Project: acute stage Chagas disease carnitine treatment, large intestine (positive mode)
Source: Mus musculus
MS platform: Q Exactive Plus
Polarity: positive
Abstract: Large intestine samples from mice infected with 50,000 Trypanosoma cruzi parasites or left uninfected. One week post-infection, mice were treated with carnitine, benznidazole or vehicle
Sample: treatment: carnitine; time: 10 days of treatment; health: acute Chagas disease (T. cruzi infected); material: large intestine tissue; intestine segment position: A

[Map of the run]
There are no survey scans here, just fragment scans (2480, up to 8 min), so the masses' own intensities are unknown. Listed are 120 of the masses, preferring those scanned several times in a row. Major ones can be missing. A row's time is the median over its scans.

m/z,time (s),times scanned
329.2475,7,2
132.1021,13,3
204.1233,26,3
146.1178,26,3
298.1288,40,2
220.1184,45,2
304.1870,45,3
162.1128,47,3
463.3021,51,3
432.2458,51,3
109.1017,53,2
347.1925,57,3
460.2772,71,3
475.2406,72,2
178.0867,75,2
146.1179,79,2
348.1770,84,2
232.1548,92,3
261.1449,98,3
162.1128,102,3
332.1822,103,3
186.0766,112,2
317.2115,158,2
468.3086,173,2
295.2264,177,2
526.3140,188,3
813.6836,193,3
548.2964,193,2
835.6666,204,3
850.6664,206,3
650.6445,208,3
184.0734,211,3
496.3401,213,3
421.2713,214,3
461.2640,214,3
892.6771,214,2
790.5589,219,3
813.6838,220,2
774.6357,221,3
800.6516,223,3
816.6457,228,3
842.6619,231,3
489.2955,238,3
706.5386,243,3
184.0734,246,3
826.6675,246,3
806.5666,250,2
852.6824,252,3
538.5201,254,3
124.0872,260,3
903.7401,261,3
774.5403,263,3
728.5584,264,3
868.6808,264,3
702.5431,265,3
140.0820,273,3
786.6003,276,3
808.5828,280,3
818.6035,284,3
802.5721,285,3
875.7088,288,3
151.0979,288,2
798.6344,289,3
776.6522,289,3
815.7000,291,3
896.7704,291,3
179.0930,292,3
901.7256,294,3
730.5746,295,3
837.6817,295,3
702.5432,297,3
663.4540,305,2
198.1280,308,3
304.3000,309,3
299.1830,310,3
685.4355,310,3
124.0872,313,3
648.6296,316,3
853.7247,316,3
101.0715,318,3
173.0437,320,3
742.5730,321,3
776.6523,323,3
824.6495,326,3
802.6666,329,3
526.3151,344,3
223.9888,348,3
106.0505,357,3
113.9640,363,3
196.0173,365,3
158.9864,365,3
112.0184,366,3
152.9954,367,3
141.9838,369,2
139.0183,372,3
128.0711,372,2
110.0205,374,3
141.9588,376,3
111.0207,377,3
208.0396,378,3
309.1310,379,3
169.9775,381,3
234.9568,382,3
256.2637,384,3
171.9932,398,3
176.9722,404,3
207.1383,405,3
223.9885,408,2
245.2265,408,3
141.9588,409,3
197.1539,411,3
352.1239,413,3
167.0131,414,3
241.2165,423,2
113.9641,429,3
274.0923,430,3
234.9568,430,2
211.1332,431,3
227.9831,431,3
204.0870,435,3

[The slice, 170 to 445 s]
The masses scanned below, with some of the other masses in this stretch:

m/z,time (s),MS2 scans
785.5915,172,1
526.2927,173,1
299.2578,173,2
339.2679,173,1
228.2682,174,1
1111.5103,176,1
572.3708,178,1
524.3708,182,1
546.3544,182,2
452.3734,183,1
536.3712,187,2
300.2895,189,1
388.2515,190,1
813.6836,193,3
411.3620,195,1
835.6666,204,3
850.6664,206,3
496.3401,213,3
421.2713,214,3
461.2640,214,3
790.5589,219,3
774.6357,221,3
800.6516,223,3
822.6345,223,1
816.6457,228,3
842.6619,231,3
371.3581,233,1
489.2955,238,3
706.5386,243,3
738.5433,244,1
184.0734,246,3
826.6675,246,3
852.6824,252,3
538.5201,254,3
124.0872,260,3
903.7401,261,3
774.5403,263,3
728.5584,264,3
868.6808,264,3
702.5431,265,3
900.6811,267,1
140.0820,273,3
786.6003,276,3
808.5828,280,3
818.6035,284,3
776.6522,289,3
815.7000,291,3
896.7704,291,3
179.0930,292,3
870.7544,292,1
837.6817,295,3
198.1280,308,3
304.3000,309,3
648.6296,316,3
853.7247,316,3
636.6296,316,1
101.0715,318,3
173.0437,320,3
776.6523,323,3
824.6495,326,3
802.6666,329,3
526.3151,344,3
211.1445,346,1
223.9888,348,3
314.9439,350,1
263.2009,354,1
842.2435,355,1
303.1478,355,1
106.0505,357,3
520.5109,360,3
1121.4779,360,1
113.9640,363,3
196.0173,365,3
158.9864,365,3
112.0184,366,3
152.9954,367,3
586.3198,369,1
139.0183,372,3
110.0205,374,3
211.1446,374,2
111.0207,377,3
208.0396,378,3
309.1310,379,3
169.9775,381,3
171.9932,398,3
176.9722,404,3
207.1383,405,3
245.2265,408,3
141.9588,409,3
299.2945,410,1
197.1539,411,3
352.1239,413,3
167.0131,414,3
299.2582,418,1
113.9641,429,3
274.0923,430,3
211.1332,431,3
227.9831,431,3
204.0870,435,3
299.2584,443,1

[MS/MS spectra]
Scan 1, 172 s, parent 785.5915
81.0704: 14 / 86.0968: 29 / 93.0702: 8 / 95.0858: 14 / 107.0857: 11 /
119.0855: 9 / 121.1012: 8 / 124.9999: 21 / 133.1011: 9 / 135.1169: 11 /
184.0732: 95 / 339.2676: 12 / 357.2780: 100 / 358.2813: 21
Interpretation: By mass alone: 135.1169 C10H15+, 133.1011 C10H13+, 121.1012 C9H13+, 119.0855 C9H11+, 107.0857 C8H11+, 95.0858 C7H11+, 93.0702 C7H9+, 86.0968 C5H12N+, 81.0704 C6H9+.

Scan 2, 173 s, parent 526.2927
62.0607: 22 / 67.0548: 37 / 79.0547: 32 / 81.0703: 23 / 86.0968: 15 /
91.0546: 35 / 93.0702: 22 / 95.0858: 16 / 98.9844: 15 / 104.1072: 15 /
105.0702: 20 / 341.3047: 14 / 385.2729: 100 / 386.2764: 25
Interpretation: Composition C27H45NO7P+; not identified further. Class: Glycerophospholipids.
Peak formulas, by exact mass: 341.3047 C21H41O3+ | 105.0702 C8H9+ | 104.1072 C5H14NO+ | 98.9844 H4O4P+ | 95.0858 C7H11+ | 93.0702 C7H9+ | 91.0546 C7H7+ | 86.0968 C5H12N+ | 81.0703 C6H9+ | 79.0547 C6H7+ | 67.0548 C5H7+ | 62.0607 C2H8NO+

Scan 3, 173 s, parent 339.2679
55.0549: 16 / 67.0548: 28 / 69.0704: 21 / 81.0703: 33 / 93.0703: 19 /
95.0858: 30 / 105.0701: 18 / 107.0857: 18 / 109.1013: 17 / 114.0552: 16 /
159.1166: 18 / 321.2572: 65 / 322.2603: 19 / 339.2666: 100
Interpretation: Neutral losses: H2O to 321.2572. By mass alone: 159.1166 C12H15+, 114.0552 C5H8NO2+, 109.1013 C8H13+, 107.0857 C8H11+, 105.0701 C8H9+, 95.0858 C7H11+, 93.0703 C7H9+, 81.0703 C6H9+, 69.0704 C5H9+, 67.0548 C5H7+, 55.0549 C4H7+.

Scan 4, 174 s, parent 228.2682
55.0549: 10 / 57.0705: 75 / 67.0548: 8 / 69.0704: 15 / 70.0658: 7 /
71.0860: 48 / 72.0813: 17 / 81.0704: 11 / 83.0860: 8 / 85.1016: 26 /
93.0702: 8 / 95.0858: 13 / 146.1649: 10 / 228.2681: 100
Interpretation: Tentative composition C15H34N+.
Peak formulas, by exact mass: 228.2681 precursor | 85.1016 C6H13+ | 83.0860 C6H11+ | 71.0860 C5H11+ | 69.0704 C5H9+ | 57.0705 C4H9+ | 55.0549 C4H7+

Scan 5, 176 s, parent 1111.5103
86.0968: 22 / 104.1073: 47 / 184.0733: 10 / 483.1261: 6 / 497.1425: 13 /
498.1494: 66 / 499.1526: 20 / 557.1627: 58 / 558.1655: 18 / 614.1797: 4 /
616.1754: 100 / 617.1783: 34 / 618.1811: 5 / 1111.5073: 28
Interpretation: By mass alone: 104.1073 C5H14NO+, 86.0968 C5H12N+.

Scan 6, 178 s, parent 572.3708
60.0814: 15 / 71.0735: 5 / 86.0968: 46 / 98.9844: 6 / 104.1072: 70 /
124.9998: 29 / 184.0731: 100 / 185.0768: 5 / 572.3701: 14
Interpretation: Level 3: LPC 22:4 | C30H54NO7P | [M+H]+.
Peak formulas, by exact mass: 572.3701 precursor | 184.0731 C5H15NO4P+ | 124.9998 C2H6O4P+ | 104.1072 C5H14NO+ | 98.9844 H4O4P+ | 86.0968 C5H12N+ | 60.0814 C3H10N+

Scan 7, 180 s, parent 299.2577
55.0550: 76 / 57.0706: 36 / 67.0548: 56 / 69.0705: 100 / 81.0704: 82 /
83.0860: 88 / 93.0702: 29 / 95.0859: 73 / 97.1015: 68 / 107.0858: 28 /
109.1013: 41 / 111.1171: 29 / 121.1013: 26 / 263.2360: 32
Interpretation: Composition C18H35O3+; not identified further.
Peak formulas, by exact mass: 121.1013 C9H13+ | 111.1171 C8H15+ | 109.1013 C8H13+ | 107.0858 C8H11+ | 97.1015 C7H13+ | 95.0859 C7H11+ | 93.0702 C7H9+ | 83.0860 C6H11+ | 81.0704 C6H9+ | 69.0705 C5H9+ | 67.0548 C5H7+ | 57.0706 C4H9+ | 55.0550 C4H7+

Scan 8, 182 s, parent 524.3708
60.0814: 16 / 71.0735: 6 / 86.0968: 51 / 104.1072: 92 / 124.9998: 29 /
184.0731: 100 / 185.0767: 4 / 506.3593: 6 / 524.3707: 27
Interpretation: [M+H]+ of LPC 18:0, C26H54NO7P (rule-based lipid annotation).
Peak formulas, by exact mass: 524.3707 precursor | 506.3593 C26H53NO6P+ (loss of H2O) | 184.0731 C5H15NO4P+ | 124.9998 C2H6O4P+ | 104.1072 C5H14NO+ | 86.0968 C5H12N+ | 60.0814 C3H10N+

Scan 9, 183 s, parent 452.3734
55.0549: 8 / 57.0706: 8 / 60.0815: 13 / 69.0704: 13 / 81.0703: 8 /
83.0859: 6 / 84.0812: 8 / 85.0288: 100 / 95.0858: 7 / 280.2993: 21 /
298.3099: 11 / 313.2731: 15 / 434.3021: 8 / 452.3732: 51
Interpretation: Composition C27H50NO4+; not identified further.
Peak formulas, by exact mass: 452.3732 precursor | 313.2731 C19H37O3+ | 298.3099 C19H40NO+ | 280.2993 C19H38N+ | 95.0858 C7H11+ | 85.0288 C4H5O2+ | 84.0812 C5H10N+ | 83.0859 C6H11+ | 81.0703 C6H9+ | 69.0704 C5H9+ | 60.0815 C3H10N+ | 57.0706 C4H9+ | 55.0549 C4H7+

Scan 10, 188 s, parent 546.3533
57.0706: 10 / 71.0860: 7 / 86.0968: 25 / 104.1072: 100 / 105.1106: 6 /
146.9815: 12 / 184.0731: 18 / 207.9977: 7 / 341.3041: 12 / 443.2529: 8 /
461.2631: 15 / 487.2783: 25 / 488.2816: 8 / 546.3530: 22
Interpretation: Elutes with scan 8, and the two masses fit one molecule, C26H54NO7P, as [M+H]+ there and [M+Na]+ here. So this ion is probably C26H54NNaO7P+.
Peak formulas, by exact mass: 546.3530 precursor | 487.2783 C23H45NaO7P+ (loss of C3H9N) | 461.2631 C21H43NaO7P+ (loss of C5H11N) | 443.2529 C21H41NaO6P+ | 341.3041 C21H41O3+ | 207.9977 C3H8NNaO6P+ | 146.9815 C2H5NaO4P+ | 104.1072 C5H14NO+ | 86.0968 C5H12N+ | 71.0860 C5H11+ | 57.0706 C4H9+

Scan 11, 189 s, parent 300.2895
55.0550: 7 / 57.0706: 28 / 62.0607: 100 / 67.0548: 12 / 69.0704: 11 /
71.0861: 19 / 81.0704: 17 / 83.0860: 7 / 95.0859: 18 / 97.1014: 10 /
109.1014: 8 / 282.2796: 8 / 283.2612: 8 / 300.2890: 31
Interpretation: Level 3: NAE 16:0 | C18H37NO2 | [M+H]+.
Peak formulas, by exact mass: 300.2890 precursor | 282.2796 C18H36NO+ (loss of H2O) | 109.1014 C8H13+ | 97.1014 C7H13+ | 95.0859 C7H11+ | 83.0860 C6H11+ | 81.0704 C6H9+ | 71.0861 C5H11+ | 69.0704 C5H9+ | 67.0548 C5H7+ | 62.0607 C2H8NO+ | 57.0706 C4H9+ | 55.0550 C4H7+

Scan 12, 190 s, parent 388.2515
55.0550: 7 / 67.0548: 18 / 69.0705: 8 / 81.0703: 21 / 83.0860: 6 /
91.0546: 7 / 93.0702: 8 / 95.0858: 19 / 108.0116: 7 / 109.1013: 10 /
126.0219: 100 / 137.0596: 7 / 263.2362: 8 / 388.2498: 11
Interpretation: Likely the lipid FA 18:2 amide of taurine (C20H37NO4S, [M+H]+).
Peak formulas, by exact mass: 388.2498 precursor | 263.2362 C18H31O+ | 137.0596 C8H9O2+ | 126.0219 C2H8NO3S+ | 109.1013 C8H13+ | 108.0116 C2H6NO2S+ | 95.0858 C7H11+ | 93.0702 C7H9+ | 91.0546 C7H7+ | 83.0860 C6H11+ | 81.0703 C6H9+ | 69.0705 C5H9+ | 67.0548 C5H7+ | 55.0550 C4H7+

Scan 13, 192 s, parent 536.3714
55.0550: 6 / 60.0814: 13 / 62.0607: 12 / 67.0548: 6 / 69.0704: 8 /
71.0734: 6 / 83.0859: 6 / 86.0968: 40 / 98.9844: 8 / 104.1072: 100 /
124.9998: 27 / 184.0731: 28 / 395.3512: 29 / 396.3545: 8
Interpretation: Composition C27H55NO7P+; not identified further.
Peak formulas, by exact mass: 395.3512 C25H47O3+ | 184.0731 C5H15NO4P+ | 124.9998 C2H6O4P+ | 104.1072 C5H14NO+ | 98.9844 H4O4P+ | 86.0968 C5H12N+ | 83.0859 C6H11+ | 69.0704 C5H9+ | 67.0548 C5H7+ | 62.0607 C2H8NO+ | 60.0814 C3H10N+ | 55.0550 C4H7+

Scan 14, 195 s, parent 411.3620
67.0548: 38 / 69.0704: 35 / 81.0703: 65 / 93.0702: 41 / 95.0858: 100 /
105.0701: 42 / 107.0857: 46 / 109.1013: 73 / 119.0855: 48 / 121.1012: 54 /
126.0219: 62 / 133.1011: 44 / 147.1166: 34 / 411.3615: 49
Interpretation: Level 4: C29H47O+.
Peak formulas, by exact mass: 411.3615 precursor | 147.1166 C11H15+ | 133.1011 C10H13+ | 121.1012 C9H13+ | 119.0855 C9H11+ | 109.1013 C8H13+ | 107.0857 C8H11+ | 105.0701 C8H9+ | 95.0858 C7H11+ | 93.0702 C7H9+ | 81.0703 C6H9+ | 69.0704 C5H9+ | 67.0548 C5H7+

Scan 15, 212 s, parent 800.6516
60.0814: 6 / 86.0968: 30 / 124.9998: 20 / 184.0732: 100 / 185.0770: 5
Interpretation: ether phosphatidylcholine; PC O-38:2; C46H90NO7P; [M+H]+.
Peak formulas, by exact mass: 184.0732 C5H15NO4P+ | 124.9998 C2H6O4P+ | 86.0968 C5H12N+ | 60.0814 C3H10N+

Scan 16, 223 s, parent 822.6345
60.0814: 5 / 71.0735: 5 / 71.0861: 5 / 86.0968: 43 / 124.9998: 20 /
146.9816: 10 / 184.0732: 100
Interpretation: Appears at about the same time as scan 15, and together they fit one molecule, C46H90NO7P, as [M+H]+ there and [M+Na]+ here. The ion is then C46H90NNaO7P+.
Peak formulas, by exact mass: 146.9816 C2H5NaO4P+ | 86.0968 C5H12N+ | 71.0861 C5H11+ | 60.0814 C3H10N+

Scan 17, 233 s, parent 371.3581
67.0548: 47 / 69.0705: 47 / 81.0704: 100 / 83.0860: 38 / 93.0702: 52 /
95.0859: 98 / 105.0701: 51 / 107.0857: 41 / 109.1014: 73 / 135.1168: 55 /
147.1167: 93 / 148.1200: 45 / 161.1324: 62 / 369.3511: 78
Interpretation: Composition C27H45+; not identified further. What was isolated is the M+2 isotope of that ion.

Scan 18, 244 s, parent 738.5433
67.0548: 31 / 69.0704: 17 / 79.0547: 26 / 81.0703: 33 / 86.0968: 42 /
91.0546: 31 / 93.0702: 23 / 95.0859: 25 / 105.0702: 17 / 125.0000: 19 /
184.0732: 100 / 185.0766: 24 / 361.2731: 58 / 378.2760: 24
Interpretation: Composition C42H77NO7P+; not identified further. Class: Glycerophospholipids.
Peak formulas, by exact mass: 378.2760 C19H41NO4P+ | 361.2731 C23H37O3+ | 184.0732 C5H15NO4P+ | 125.0000 C2H6O4P+ | 105.0702 C8H9+ | 95.0859 C7H11+ | 93.0702 C7H9+ | 91.0546 C7H7+ | 86.0968 C5H12N+ | 81.0703 C6H9+ | 79.0547 C6H7+ | 69.0704 C5H9+ | 67.0548 C5H7+

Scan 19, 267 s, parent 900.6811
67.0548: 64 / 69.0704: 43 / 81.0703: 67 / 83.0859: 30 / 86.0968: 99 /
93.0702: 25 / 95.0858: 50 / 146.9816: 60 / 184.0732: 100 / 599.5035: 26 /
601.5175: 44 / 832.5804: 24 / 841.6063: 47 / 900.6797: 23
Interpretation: Composition C52H96NNaO7P+; not identified further. Class: Glycerophospholipids. This ion alone may not settle the call.
Peak formulas, by exact mass: 900.6797 precursor | 841.6063 C49H87NaO7P+ (loss of C3H9N) | 146.9816 C2H5NaO4P+ | 95.0858 C7H11+ | 93.0702 C7H9+ | 86.0968 C5H12N+ | 83.0859 C6H11+ | 81.0703 C6H9+ | 69.0704 C5H9+ | 67.0548 C5H7+

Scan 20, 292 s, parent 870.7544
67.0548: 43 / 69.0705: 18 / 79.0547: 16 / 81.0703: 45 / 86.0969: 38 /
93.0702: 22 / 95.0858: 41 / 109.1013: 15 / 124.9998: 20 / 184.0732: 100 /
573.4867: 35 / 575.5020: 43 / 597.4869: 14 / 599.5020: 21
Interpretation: Formula only (level 4): ion C55H100NO6+; adduct uncertain.
Peak formulas, by exact mass: 599.5020 C39H67O4+ | 597.4869 C39H65O4+ | 575.5020 C37H67O4+ | 573.4867 C37H65O4+ | 109.1013 C8H13+ | 95.0858 C7H11+ | 93.0702 C7H9+ | 86.0969 C5H12N+ | 81.0703 C6H9+ | 79.0547 C6H7+ | 69.0705 C5H9+ | 67.0548 C5H7+

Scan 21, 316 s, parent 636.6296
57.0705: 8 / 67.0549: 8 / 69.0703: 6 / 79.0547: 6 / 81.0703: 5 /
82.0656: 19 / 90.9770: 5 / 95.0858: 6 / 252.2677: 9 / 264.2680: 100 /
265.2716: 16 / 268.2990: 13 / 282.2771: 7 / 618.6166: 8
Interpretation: A weak lead: Cer 41:1;O2, C41H81NO3, [M+H]+.
Peak formulas, by exact mass: 618.6166 C41H80NO2+ (loss of H2O) | 264.2680 C18H34N+ | 95.0858 C7H11+ | 82.0656 C5H8N+ | 81.0703 C6H9+ | 79.0547 C6H7+ | 69.0703 C5H9+ | 67.0549 C5H7+ | 57.0705 C4H9+

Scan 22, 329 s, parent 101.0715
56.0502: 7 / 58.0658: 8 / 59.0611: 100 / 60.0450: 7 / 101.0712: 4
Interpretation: Likely formula C4H8N2O ([M+H]+, ion C4H9N2O+).
Ranked candidates for C4H8N2O [M+H]+: CC(=O)N(C)C=N (in silico): 0.20 | other: 0.80
Peak formulas, by exact mass: 101.0712 precursor | 60.0450 C2H6NO+ (loss of C2H3N) | 59.0611 C2H7N2+ (loss of C2H2O) | 58.0658 C3H8N+ (loss of HNCO) | 56.0502 C3H6N+ (loss of CH3NO)

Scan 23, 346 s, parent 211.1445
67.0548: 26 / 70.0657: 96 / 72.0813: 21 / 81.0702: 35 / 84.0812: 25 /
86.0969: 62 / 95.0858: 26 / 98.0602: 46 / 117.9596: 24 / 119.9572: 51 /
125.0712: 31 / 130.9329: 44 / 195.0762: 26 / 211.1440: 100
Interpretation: Composition C11H19N2O2+; not identified further.
Peak formulas, by exact mass: 211.1440 precursor | 125.0712 C6H9N2O+ (loss of C5H10O) | 98.0602 C5H8NO+ | 95.0858 C7H11+ | 86.0969 C5H12N+ | 84.0812 C5H10N+ | 81.0702 C6H9+ | 72.0813 C4H10N+ | 70.0657 C4H8N+ | 67.0548 C5H7+

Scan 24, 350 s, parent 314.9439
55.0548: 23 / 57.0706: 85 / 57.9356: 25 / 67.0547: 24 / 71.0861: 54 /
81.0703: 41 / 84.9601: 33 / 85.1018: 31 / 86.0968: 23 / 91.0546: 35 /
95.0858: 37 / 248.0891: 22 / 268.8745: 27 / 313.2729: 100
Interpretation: By mass alone: 95.0858 C7H11+, 91.0546 C7H7+, 86.0968 C5H12N+, 85.1018 C6H13+, 81.0703 C6H9+, 71.0861 C5H11+, 67.0547 C5H7+, 57.0706 C4H9+, 55.0548 C4H7+.

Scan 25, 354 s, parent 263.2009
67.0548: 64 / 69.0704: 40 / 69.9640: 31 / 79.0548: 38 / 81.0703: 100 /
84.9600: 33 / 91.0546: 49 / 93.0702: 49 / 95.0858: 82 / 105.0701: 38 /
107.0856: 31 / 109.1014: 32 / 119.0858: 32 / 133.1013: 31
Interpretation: By mass alone: 133.1013 C10H13+, 119.0858 C9H11+, 109.1014 C8H13+, 107.0856 C8H11+, 105.0701 C8H9+, 95.0858 C7H11+, 93.0702 C7H9+, 91.0546 C7H7+, 81.0703 C6H9+, 79.0548 C6H7+, 69.0704 C5H9+, 67.0548 C5H7+.

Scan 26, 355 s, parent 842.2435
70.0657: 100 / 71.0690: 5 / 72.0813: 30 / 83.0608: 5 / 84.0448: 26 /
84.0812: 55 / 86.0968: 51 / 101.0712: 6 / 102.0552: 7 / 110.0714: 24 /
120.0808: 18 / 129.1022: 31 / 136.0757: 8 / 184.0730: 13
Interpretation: By mass alone: 120.0808 C8H10N+, 110.0714 C5H8N3+, 102.0552 C4H8NO2+, 101.0712 C4H9N2O+, 86.0968 C5H12N+, 84.0812 C5H10N+, 84.0448 C4H6NO+, 72.0813 C4H10N+, 70.0657 C4H8N+.

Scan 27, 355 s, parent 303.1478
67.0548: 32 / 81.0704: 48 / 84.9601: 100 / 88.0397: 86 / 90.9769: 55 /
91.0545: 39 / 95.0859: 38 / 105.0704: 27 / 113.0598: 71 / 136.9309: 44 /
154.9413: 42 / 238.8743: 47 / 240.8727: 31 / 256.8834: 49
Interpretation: By mass alone: 105.0704 C8H9+, 95.0859 C7H11+, 91.0545 C7H7+, 88.0397 C3H6NO2+, 81.0704 C6H9+, 67.0548 C5H7+.

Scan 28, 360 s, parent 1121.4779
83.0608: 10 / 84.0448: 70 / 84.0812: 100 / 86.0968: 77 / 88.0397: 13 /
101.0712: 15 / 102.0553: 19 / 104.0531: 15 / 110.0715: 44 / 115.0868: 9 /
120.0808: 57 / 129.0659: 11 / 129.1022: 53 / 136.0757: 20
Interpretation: By mass alone: 129.0659 C5H9N2O2+, 120.0808 C8H10N+, 115.0868 C5H11N2O+, 110.0715 C5H8N3+, 102.0553 C4H8NO2+, 101.0712 C4H9N2O+, 88.0397 C3H6NO2+, 86.0968 C5H12N+, 84.0812 C5H10N+, 84.0448 C4H6NO+, 83.0608 C4H7N2+.

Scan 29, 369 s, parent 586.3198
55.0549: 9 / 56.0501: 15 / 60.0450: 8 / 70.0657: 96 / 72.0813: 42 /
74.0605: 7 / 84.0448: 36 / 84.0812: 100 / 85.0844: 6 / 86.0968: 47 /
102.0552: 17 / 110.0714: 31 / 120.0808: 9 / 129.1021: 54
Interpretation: Tentative composition C25H44N7O9+. This spectrum alone may not be enough to confirm it.
Peak formulas, by exact mass: 129.1021 C6H13N2O+ | 120.0808 C8H10N+ | 110.0714 C5H8N3+ | 102.0552 C4H8NO2+ | 86.0968 C5H12N+ | 84.0812 C5H10N+ | 84.0448 C4H6NO+ | 74.0605 C3H8NO+ | 72.0813 C4H10N+ | 70.0657 C4H8N+ | 60.0450 C2H6NO+ | 56.0501 C3H6N+ | 55.0549 C4H7+

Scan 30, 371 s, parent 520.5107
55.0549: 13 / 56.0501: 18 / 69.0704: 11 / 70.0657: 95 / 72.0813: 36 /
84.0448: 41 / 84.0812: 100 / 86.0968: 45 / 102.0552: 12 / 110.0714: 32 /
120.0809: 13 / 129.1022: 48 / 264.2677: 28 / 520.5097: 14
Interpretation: Likely formula C34H67NO3 ([M+H-H2O]+, ion C34H66NO2+).
Peak formulas, by exact mass: 520.5097 precursor | 120.0809 C8H10N+ | 102.0552 C4H8NO2+ | 86.0968 C5H12N+ | 84.0812 C5H10N+ | 84.0448 C4H6NO+ | 72.0813 C4H10N+ | 70.0657 C4H8N+ | 69.0704 C5H9+ | 56.0501 C3H6N+ | 55.0549 C4H7+

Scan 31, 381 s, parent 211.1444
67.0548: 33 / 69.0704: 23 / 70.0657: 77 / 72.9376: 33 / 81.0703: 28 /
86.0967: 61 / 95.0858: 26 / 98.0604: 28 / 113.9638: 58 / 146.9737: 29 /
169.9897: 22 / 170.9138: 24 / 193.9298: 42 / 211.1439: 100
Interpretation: Composition C11H19N2O2+; not identified further.
Peak formulas, by exact mass: 211.1439 precursor | 98.0604 C5H8NO+ | 95.0858 C7H11+ | 86.0967 C5H12N+ | 81.0703 C6H9+ | 70.0657 C4H8N+ | 69.0704 C5H9+ | 67.0548 C5H7+

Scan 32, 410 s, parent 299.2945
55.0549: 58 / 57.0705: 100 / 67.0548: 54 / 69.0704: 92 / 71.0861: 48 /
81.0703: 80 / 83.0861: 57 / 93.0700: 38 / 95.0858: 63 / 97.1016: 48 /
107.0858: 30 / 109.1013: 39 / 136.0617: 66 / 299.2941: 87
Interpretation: By mass alone: 97.1016 C7H13+, 95.0858 C7H11+, 93.0700 C7H9+, 83.0861 C6H11+, 81.0703 C6H9+, 71.0861 C5H11+, 69.0704 C5H9+, 67.0548 C5H7+, 57.0705 C4H9+, 55.0549 C4H7+.

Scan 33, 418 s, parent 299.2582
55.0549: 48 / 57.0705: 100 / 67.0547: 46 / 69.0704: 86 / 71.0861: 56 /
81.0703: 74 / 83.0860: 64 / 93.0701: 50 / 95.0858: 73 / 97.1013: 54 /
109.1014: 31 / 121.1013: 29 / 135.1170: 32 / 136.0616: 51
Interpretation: Composition C18H35O3+; not identified further.
Peak formulas, by exact mass: 135.1170 C10H15+ | 121.1013 C9H13+ | 109.1014 C8H13+ | 97.1013 C7H13+ | 95.0858 C7H11+ | 93.0701 C7H9+ | 83.0860 C6H11+ | 81.0703 C6H9+ | 71.0861 C5H11+ | 69.0704 C5H9+ | 67.0547 C5H7+ | 57.0705 C4H9+ | 55.0549 C4H7+

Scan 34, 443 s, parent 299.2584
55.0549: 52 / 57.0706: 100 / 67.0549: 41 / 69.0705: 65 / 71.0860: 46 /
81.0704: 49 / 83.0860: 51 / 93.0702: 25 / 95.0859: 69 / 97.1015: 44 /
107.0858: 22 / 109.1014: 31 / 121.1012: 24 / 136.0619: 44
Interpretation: Likely the lipid MG 15:0 (C18H36O4, [M+H-H2O]+).
Peak formulas, by exact mass: 121.1012 C9H13+ | 109.1014 C8H13+ | 107.0858 C8H11+ | 97.1015 C7H13+ | 95.0859 C7H11+ | 93.0702 C7H9+ | 83.0860 C6H11+ | 81.0704 C6H9+ | 71.0860 C5H11+ | 69.0705 C5H9+ | 67.0549 C5H7+ | 57.0706 C4H9+ | 55.0549 C4H7+

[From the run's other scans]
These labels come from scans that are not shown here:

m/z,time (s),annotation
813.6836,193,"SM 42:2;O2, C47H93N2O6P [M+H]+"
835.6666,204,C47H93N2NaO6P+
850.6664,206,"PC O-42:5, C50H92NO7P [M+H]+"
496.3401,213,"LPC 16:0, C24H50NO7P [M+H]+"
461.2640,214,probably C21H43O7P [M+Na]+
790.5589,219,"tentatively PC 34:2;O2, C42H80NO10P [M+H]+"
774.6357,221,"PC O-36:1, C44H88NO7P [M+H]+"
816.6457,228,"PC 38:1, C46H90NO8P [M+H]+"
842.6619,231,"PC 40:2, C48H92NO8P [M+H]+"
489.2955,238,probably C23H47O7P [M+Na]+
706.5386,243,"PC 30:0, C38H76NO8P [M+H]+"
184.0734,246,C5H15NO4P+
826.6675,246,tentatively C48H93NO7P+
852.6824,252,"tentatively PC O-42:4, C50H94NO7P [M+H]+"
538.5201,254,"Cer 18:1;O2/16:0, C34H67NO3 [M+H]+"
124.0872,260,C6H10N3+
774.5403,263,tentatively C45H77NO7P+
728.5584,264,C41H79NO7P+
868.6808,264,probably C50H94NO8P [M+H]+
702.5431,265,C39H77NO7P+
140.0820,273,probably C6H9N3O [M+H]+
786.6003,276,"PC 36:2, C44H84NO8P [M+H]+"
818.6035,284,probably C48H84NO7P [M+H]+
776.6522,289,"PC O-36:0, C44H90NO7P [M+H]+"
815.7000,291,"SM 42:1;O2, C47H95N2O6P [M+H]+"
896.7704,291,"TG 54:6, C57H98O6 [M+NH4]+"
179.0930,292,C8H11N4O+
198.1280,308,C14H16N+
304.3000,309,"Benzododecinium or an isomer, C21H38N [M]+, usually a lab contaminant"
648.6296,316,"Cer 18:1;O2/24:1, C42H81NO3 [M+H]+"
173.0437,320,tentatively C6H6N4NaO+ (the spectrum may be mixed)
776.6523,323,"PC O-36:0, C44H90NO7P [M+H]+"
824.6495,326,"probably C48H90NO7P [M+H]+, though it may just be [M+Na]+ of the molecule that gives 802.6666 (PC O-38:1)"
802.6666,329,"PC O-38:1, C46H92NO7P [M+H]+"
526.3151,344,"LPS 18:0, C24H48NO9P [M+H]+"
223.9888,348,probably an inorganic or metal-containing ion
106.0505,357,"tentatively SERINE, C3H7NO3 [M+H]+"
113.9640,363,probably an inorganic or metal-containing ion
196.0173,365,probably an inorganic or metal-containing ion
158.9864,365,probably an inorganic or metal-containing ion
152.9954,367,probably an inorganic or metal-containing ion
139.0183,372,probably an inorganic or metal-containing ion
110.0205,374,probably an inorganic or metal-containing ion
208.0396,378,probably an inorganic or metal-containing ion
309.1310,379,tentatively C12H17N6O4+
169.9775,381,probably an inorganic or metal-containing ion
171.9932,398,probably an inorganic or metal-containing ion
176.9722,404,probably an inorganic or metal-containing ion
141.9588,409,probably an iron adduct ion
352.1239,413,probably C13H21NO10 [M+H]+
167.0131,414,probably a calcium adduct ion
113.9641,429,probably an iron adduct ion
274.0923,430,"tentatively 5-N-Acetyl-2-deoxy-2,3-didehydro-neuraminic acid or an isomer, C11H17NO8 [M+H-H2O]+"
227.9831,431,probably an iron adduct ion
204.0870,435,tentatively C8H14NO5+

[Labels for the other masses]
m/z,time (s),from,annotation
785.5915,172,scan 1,unassigned
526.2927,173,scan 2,C27H45NO7P+
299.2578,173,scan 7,C18H35O3+
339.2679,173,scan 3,unassigned
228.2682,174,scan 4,tentatively C15H34N+
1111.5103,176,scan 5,unassigned
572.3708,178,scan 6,"LPC 22:4, C30H54NO7P [M+H]+"
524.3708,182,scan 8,"LPC 18:0, C26H54NO7P [M+H]+"
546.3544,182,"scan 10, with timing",probably [M+Na]+ of the molecule that gives 524.3708 (LPC 18:0)
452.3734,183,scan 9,C27H50NO4+
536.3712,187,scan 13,C27H55NO7P+
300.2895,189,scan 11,"NAE 16:0, C18H37NO2 [M+H]+"
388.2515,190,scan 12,"likely FA 18:2 amide of taurine, C20H37NO4S [M+H]+"
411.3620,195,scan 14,C29H47O+
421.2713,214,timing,probably [M+H-H2O]+ of the molecule that gives 461.2640 (C21H43O7P)
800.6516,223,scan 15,"PC O-38:2, C46H90NO7P [M+H]+"
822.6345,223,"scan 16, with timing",probably [M+Na]+ of the molecule that gives 800.6516 (PC O-38:2)
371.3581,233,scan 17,perhaps an isotope peak of C27H45+
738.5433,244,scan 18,C42H77NO7P+
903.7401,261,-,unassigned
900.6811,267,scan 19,probably C52H96NNaO7P+
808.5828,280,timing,probably [M+Na]+ of the molecule that gives 786.6003 (PC 36:2)
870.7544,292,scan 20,C55H100NO6+
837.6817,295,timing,probably [M+Na]+ of the molecule that gives 815.7000 (SM 42:1;O2)
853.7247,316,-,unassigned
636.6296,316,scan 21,"tentatively Cer 41:1;O2, C41H81NO3 [M+H]+"
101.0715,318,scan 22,probably C4H8N2O [M+H]+
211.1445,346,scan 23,C11H19N2O2+
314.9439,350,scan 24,unassigned
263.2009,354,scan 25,unassigned
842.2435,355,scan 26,unassigned
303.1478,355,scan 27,unassigned
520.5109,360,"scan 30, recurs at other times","probably C34H67NO3 [M+H-H2O]+ (perhaps background, or a peak's tail)"
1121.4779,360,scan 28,unassigned
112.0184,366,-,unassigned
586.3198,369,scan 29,tentatively C25H44N7O9+
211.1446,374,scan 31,C11H19N2O2+
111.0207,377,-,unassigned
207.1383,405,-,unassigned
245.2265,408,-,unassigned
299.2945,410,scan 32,unassigned
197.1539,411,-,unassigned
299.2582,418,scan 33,C18H35O3+
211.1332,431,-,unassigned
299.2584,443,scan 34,"likely MG 15:0, C18H36O4 [M+H-H2O]+"

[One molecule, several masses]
- At 182 s, 2 masses probably come from one molecule, LPC 18:0 (C26H54NO7P): 524.3708 [M+H]+ and 546.3544 [M+Na]+.
- At 214 s, 2 masses probably come from one molecule, C21H43O7P: 461.2640 [M+Na]+ and 421.2713 [M+H-H2O]+.
- At 223 s, 2 masses probably come from one molecule, PC O-38:2 (C46H90NO7P): 800.6516 [M+H]+ and 822.6345 [M+Na]+.
- At 276 s, 2 masses probably come from one molecule, PC 36:2 (C44H84NO8P): 786.6003 [M+H]+ and 808.5828 [M+Na]+.
- At 291 s, 2 masses probably come from one molecule, SM 42:1;O2 (C47H95N2O6P): 815.7000 [M+H]+ and 837.6817 [M+Na]+.